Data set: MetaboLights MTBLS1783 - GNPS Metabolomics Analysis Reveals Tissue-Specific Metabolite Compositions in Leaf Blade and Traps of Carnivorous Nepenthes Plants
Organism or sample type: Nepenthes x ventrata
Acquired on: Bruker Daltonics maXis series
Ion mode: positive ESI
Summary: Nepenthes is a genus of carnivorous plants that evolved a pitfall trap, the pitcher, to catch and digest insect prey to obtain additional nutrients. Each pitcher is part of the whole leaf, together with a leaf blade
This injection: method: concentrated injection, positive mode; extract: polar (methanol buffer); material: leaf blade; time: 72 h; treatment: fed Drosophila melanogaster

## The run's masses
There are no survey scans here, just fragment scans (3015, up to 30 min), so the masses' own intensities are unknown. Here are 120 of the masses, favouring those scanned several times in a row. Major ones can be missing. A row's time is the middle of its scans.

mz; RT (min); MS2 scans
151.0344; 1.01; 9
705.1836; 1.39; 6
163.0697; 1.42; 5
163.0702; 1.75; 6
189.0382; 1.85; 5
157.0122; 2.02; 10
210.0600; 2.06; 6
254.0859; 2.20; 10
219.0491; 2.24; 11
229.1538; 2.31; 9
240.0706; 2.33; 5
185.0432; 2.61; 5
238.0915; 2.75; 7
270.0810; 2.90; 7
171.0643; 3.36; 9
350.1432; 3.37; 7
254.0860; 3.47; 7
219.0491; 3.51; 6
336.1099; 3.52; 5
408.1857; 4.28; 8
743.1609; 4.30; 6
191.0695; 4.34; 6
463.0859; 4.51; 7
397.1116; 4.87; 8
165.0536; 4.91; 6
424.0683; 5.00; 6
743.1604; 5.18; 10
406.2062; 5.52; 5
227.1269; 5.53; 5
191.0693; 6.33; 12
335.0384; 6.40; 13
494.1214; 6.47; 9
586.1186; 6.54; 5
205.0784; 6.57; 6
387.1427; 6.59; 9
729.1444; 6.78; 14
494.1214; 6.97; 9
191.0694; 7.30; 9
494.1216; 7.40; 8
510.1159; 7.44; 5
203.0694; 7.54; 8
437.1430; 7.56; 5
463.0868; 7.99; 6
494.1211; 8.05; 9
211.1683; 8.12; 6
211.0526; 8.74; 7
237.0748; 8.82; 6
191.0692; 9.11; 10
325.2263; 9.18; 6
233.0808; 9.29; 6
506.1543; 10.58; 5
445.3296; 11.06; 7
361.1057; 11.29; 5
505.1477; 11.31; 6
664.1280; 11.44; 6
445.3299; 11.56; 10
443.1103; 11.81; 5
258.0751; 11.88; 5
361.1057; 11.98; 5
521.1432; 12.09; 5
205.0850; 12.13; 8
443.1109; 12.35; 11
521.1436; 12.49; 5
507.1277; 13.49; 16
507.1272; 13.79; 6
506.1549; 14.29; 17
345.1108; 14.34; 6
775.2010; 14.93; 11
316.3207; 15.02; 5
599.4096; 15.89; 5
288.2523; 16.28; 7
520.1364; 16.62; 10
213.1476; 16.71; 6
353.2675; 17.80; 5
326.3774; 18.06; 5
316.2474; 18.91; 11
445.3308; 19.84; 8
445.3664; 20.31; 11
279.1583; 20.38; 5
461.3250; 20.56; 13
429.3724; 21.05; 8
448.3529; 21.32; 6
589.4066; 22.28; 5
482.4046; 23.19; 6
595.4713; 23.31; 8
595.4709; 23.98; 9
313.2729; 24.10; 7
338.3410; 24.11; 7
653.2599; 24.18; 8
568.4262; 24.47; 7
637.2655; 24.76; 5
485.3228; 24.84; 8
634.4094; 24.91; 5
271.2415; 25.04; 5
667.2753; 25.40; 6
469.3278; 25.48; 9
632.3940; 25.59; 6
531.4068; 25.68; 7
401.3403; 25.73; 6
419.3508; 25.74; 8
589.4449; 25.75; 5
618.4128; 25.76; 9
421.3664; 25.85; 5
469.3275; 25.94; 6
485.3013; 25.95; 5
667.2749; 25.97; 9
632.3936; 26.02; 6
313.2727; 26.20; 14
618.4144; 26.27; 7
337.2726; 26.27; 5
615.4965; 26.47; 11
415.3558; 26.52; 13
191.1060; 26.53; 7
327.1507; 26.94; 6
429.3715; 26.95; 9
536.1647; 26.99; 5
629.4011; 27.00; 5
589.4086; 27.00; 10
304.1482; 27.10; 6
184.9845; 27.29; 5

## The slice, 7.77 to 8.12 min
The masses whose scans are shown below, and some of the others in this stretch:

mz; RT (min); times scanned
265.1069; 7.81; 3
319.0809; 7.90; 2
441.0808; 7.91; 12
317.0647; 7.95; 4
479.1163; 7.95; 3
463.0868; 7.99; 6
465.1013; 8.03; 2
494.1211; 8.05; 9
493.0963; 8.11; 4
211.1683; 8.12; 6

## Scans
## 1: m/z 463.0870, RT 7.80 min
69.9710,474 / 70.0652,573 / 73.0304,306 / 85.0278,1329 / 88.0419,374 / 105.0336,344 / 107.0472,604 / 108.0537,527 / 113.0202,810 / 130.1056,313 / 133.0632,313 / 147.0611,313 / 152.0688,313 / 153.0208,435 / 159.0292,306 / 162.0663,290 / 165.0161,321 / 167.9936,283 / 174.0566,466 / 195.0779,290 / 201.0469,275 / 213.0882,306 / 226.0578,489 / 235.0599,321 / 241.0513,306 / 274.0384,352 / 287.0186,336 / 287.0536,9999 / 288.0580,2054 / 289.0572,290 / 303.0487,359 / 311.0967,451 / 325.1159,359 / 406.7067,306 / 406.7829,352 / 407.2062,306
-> Likely formula C21H18O12 ([M+H]+, ion C21H19O12+). (p = 0.83). Class: Flavonoids.
Peak formulas, by exact mass: 287.0536 C15H11O6+ (loss of C6H8O6) | 85.0278 C4H5O2+
Possible structures for C21H18O12 [M+H]+ (probability): Scutellarein-7-glucuronide, O=C(O)C1OC(Oc2cc3oc(-c4ccc(O)cc4)cc(=O)c3c(O)c2O)C(O)C(O)C1O, p=0.12 | Kaempferol 3-glucuronide, O=C(O)C1OC(Oc2c(-c3ccc(O)cc3)oc3cc(O)cc(O)c3c2=O)C(O)C(O)C1O, p=0.04 | other, p=0.84

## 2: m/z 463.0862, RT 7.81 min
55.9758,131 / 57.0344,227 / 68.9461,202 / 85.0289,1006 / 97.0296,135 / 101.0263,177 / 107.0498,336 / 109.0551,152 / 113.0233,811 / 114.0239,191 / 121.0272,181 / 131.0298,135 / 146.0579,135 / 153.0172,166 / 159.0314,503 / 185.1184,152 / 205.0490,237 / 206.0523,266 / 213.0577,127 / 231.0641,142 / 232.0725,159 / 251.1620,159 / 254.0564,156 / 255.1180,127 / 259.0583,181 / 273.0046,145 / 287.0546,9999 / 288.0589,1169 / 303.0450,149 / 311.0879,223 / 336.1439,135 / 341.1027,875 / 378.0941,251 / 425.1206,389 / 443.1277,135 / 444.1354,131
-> [M+H]+ of C21H18O12; probably Kaempferol 3-glucuronide, O=C(O)C1OC(Oc2c(-c3ccc(O)cc3)oc3cc(O)cc(O)c3c2=O)C(O)C(O)C1O or a near isomer. (p = 0.77). Class: Flavonoids.
Peak formulas, by exact mass: 287.0546 C15H11O6+ (loss of C6H8O6) | 113.0233 C5H5O3+ | 85.0289 C4H5O2+
Possible structures for C21H18O12 [M+H]+ (probability): Kaempferol 3-glucuronide, O=C(O)C1OC(Oc2c(-c3ccc(O)cc3)oc3cc(O)cc(O)c3c2=O)C(O)C(O)C1O, p=0.31 | other, p=0.69

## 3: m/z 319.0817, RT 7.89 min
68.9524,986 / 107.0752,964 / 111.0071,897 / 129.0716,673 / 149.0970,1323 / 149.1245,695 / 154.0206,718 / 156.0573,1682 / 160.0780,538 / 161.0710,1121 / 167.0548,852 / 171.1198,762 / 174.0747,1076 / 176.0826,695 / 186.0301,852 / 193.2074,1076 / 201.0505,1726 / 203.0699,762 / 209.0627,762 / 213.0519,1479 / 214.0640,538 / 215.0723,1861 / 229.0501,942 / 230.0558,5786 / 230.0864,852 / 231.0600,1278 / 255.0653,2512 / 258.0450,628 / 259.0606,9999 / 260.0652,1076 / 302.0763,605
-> Composition C16H15O7+; not identified further. This scan alone may not settle the call.

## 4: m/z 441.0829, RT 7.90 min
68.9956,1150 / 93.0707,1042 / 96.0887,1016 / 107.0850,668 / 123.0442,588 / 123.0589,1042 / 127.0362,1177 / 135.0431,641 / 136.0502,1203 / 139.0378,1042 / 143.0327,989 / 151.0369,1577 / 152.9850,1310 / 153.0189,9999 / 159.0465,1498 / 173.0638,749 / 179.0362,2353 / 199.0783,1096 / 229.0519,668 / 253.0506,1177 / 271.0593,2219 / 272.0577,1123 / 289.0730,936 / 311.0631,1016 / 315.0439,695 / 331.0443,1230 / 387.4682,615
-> By mass alone: 123.0442 C7H7O2+, 107.0850 C8H11+. No confident formula. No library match.

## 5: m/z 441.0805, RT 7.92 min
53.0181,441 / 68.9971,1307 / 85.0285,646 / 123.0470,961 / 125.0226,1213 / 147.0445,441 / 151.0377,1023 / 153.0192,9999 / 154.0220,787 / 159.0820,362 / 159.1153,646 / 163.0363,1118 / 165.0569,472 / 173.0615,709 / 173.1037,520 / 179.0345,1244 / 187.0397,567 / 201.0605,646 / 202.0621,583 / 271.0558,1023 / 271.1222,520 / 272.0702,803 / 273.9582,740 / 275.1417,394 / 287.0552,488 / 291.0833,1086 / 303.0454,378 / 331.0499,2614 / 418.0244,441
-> Composition C22H17O10+; not identified further.

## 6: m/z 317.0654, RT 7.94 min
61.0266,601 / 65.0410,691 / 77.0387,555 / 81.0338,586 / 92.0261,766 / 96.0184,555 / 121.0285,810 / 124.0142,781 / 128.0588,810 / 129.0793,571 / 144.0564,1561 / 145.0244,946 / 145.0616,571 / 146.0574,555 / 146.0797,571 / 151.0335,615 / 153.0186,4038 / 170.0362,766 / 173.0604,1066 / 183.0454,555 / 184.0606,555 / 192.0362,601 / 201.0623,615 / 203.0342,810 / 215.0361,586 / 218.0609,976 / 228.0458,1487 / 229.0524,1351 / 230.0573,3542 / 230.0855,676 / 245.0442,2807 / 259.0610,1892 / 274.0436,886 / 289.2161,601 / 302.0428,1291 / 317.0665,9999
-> Ion formula probably C16H13O7+.

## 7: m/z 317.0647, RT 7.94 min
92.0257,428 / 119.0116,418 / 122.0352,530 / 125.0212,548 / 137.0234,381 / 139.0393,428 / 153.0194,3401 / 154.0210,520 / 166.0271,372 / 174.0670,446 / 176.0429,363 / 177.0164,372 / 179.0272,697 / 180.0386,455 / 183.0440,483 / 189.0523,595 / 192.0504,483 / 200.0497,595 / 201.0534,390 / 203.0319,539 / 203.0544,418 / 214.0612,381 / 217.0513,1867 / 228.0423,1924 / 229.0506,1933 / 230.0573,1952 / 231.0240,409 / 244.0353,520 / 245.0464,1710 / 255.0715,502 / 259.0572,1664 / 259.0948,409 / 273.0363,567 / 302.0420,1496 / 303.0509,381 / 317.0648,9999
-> Composition C16H13O7+; not identified further.

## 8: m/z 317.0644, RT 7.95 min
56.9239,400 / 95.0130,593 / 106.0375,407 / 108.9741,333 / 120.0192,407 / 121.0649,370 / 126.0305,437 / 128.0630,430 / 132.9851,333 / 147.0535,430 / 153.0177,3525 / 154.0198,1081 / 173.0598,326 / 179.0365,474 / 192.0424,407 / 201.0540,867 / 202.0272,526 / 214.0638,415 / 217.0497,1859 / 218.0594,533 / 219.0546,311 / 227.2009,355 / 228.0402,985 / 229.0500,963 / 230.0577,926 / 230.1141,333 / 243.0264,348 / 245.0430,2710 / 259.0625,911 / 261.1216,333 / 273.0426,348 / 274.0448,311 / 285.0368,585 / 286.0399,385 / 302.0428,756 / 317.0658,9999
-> Composition C16H13O7+; not identified further. (p = 1.00).
Peak formulas, by exact mass: 317.0658 C16H13O7+ precursor | 245.0430 C13H9O5+ (loss of C3H4O2) | 230.0577 C13H10O4+• | 229.0500 C13H9O4+ (loss of C3H4O3) | 228.0402 C13H8O4+• | 217.0497 C12H9O4+ (loss of C4H4O3) | 201.0540 C12H9O3+ (loss of C4H4O4) | 173.0598 C11H9O2+ (loss of C5H4O5) | 153.0177 C7H5O4+ (loss of C9H8O3) | 126.0305 C6H6O3+• | 121.0649 C8H9O+ (loss of C8H4O6) | 95.0130 C5H3O2+

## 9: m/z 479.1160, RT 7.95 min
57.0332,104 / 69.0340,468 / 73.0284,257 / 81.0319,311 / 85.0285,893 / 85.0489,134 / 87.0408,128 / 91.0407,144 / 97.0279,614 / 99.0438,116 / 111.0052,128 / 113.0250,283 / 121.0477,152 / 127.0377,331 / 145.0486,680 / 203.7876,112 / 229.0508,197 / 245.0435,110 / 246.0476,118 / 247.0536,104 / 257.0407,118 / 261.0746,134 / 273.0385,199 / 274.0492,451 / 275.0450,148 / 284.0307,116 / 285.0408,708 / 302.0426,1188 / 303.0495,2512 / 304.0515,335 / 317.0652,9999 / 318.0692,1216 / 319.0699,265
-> C22H22O12, seen as [M+H]+. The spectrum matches Isorhamnetin-3-O-glucoside, COc1cc(-c2oc3cc(O)cc(O)c3c(=O)c2OC2OC(CO)C(O)C(O)C2O)ccc1O (MSI level 2). Stereochemistry is not determined. (Flavonoids).
Peak formulas, by exact mass: 317.0652 C16H13O7+ (loss of C6H10O5) | 303.0495 C15H11O7+ (loss of C7H12O5) | 302.0426 C15H10O7+• | 273.0385 C14H9O6+ | 245.0435 C13H9O5+ | 145.0486 C6H9O4+ | 99.0438 C5H7O2+ | 97.0279 C5H5O2+ | 85.0285 C4H5O2+ | 73.0284 C3H5O2+ | 69.0340 C4H5O+

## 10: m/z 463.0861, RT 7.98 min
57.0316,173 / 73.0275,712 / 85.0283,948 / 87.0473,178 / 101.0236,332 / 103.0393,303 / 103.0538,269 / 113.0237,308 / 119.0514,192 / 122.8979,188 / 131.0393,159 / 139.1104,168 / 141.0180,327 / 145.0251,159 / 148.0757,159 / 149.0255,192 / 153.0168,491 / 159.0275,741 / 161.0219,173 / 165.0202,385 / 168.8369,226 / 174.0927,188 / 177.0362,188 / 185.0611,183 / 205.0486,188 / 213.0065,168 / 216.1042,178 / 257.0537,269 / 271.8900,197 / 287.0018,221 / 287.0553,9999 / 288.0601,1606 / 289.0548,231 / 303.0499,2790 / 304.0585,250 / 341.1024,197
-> Formula C21H18O12, ion [M+H]+. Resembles Kaempferol 3-glucuronide (O=C(O)C1OC(Oc2c(-c3ccc(O)cc3)oc3cc(O)cc(O)c3c2=O)C(O)C(O)C1O) but not peak for peak; possibly an isomer. Ambiguous: Luteolin 7-glucuronide (O=C(O)C1OC(Oc2cc(O)c3c(=O)cc(-c4ccc(O)c(O)c4)oc3c2)C(O)C(O)C1O) fits too. (Phenylpropanoids and polyketides > Flavonoids).
Peak formulas, by exact mass: 287.0553 C15H11O6+ (loss of C6H8O6) | 159.0275 C6H7O5+ | 141.0180 C6H5O4+ | 113.0237 C5H5O3+ | 85.0283 C4H5O2+ | 73.0275 C3H5O2+

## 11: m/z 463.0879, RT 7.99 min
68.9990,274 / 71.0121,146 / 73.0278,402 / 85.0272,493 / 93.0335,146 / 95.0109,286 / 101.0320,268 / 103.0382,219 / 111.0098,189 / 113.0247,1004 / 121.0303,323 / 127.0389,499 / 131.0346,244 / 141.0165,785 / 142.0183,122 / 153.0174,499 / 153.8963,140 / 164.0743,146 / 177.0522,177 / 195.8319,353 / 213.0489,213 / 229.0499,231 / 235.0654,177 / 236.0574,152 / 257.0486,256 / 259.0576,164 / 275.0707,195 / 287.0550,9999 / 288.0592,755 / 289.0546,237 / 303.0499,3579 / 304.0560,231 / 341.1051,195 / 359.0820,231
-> Tentatively Kaempferol 3-glucuronide, O=C(O)C1OC(Oc2c(-c3ccc(O)cc3)oc3cc(O)cc(O)c3c2=O)C(O)C(O)C1O or a related isomer (C21H18O12, [M+H]+). (p = 0.58). Class: Flavonoids.
Peak formulas, by exact mass: 303.0499 C15H11O7+ (loss of C6H8O5) | 287.0550 C15H11O6+ (loss of C6H8O6) | 153.0174 C7H5O4+ | 127.0389 C6H7O3+ | 85.0272 C4H5O2+ | 73.0278 C3H5O2+
Possible structures for C21H18O12 [M+H]+ (probability): Kaempferol 3-glucuronide, O=C(O)C1OC(Oc2c(-c3ccc(O)cc3)oc3cc(O)cc(O)c3c2=O)C(O)C(O)C1O, p=0.19 | O=CC(O)C(O)C(O)C(O)C(=O)Oc1c(-c2ccc(O)cc2)oc2cc(O)cc(O)c2c1=O, p=0.06 | other, p=0.75

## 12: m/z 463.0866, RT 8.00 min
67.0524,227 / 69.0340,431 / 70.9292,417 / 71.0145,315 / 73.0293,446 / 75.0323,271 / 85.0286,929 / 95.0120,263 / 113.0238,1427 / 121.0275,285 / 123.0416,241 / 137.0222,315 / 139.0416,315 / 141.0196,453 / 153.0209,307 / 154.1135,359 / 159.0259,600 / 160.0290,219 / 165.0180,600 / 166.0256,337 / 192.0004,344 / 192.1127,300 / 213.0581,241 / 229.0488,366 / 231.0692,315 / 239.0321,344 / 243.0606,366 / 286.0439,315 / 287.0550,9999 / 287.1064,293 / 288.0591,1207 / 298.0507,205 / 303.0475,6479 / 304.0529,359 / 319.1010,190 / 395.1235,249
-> Likely formula C21H18O12 ([M+H]+, ion C21H19O12+). This scan alone may not settle the call. (p = 0.79).
Peak formulas, by exact mass: 287.0550 C15H11O6+ (loss of C6H8O6) | 165.0180 C8H5O4+ | 113.0238 C5H5O3+ | 85.0286 C4H5O2+ | 69.0340 C4H5O+
Possible structures for C21H18O12 [M+H]+ (probability): Scutellarein-7-glucuronide, O=C(O)C1OC(Oc2cc3oc(-c4ccc(O)cc4)cc(=O)c3c(O)c2O)C(O)C(O)C1O, p=0.08 | Kaempferol 3-glucuronide, O=C(O)C1OC(Oc2c(-c3ccc(O)cc3)oc3cc(O)cc(O)c3c2=O)C(O)C(O)C1O, p=0.03 | other, p=0.89

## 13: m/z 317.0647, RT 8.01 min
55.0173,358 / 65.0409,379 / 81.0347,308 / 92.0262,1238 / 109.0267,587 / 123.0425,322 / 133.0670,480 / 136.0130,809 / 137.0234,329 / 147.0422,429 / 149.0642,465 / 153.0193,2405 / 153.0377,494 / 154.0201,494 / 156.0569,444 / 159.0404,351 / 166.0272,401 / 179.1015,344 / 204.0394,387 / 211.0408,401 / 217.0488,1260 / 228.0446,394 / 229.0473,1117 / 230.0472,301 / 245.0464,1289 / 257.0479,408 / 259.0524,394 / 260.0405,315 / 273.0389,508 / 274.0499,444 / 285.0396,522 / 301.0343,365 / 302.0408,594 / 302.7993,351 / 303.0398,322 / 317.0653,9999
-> Composition C16H13O7+; not identified further.

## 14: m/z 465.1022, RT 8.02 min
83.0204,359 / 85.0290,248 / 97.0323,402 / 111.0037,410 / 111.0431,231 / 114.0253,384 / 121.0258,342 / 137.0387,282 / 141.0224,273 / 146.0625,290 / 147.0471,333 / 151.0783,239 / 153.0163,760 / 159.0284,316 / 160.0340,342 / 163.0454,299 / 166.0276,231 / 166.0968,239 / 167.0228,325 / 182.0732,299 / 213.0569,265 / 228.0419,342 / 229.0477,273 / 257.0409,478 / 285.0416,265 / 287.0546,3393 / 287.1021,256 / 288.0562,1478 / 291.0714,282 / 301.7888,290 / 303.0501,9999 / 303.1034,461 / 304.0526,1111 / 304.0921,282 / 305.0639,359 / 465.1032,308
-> Composition C21H21O12+; not identified further. This scan alone may not settle the call. (p = 0.98).
Peak formulas, by exact mass: 465.1032 C21H21O12+ precursor | 303.0501 C15H11O7+ (loss of C6H10O5) | 287.0546 C15H11O6+ (loss of C6H10O6)

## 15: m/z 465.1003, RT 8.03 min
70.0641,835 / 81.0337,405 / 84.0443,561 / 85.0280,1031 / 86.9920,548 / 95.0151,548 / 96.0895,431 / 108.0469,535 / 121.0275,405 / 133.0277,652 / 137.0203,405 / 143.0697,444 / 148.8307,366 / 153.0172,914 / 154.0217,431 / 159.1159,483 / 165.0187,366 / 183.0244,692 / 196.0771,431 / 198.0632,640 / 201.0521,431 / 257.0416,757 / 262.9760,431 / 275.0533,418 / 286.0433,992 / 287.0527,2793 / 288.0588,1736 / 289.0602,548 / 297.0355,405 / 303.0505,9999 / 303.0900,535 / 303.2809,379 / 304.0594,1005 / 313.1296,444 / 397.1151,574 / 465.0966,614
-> Composition C21H21O12+; not identified further. (p = 1.00). Class: Flavonoids.
Peak formulas, by exact mass: 465.0966 C21H21O12+ precursor | 303.0505 C15H11O7+ (loss of C6H10O5) | 275.0533 C14H11O6+ (loss of C7H10O6) | 159.1159 C12H15+ | 153.0172 C7H5O4+ | 143.0697 C7H11O3+ | 133.0277 C8H5O2+ | 121.0275 C7H5O2+ | 85.0280 C4H5O2+ | 81.0337 C5H5O+

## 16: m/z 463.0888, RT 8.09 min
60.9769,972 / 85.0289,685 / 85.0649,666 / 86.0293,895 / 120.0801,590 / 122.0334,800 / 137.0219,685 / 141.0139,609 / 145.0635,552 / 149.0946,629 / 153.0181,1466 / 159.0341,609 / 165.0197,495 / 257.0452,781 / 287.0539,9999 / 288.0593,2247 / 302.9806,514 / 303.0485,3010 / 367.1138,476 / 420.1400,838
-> By mass alone: 120.0801 C8H10N+, 85.0649 C5H9O+. No confident formula. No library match.

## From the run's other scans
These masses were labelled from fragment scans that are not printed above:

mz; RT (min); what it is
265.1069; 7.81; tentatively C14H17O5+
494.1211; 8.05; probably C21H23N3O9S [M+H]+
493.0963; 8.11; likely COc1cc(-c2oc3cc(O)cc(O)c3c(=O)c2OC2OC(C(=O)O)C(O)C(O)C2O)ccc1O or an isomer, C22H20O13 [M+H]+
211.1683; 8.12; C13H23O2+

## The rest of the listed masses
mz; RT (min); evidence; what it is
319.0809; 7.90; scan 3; probably C16H15O7+
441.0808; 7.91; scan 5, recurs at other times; probably C22H17O10+ (perhaps background, or a peak's tail)
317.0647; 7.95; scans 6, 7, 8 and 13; tentatively C16H13O7+
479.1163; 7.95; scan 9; putatively Isorhamnetin-3-O-glucoside or an isomer, C22H22O12 [M+H]+
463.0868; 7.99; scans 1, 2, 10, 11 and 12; likely Kaempferol 3-glucuronide or an isomer, C21H18O12 [M+H]+
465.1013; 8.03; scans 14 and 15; probably C21H21O12+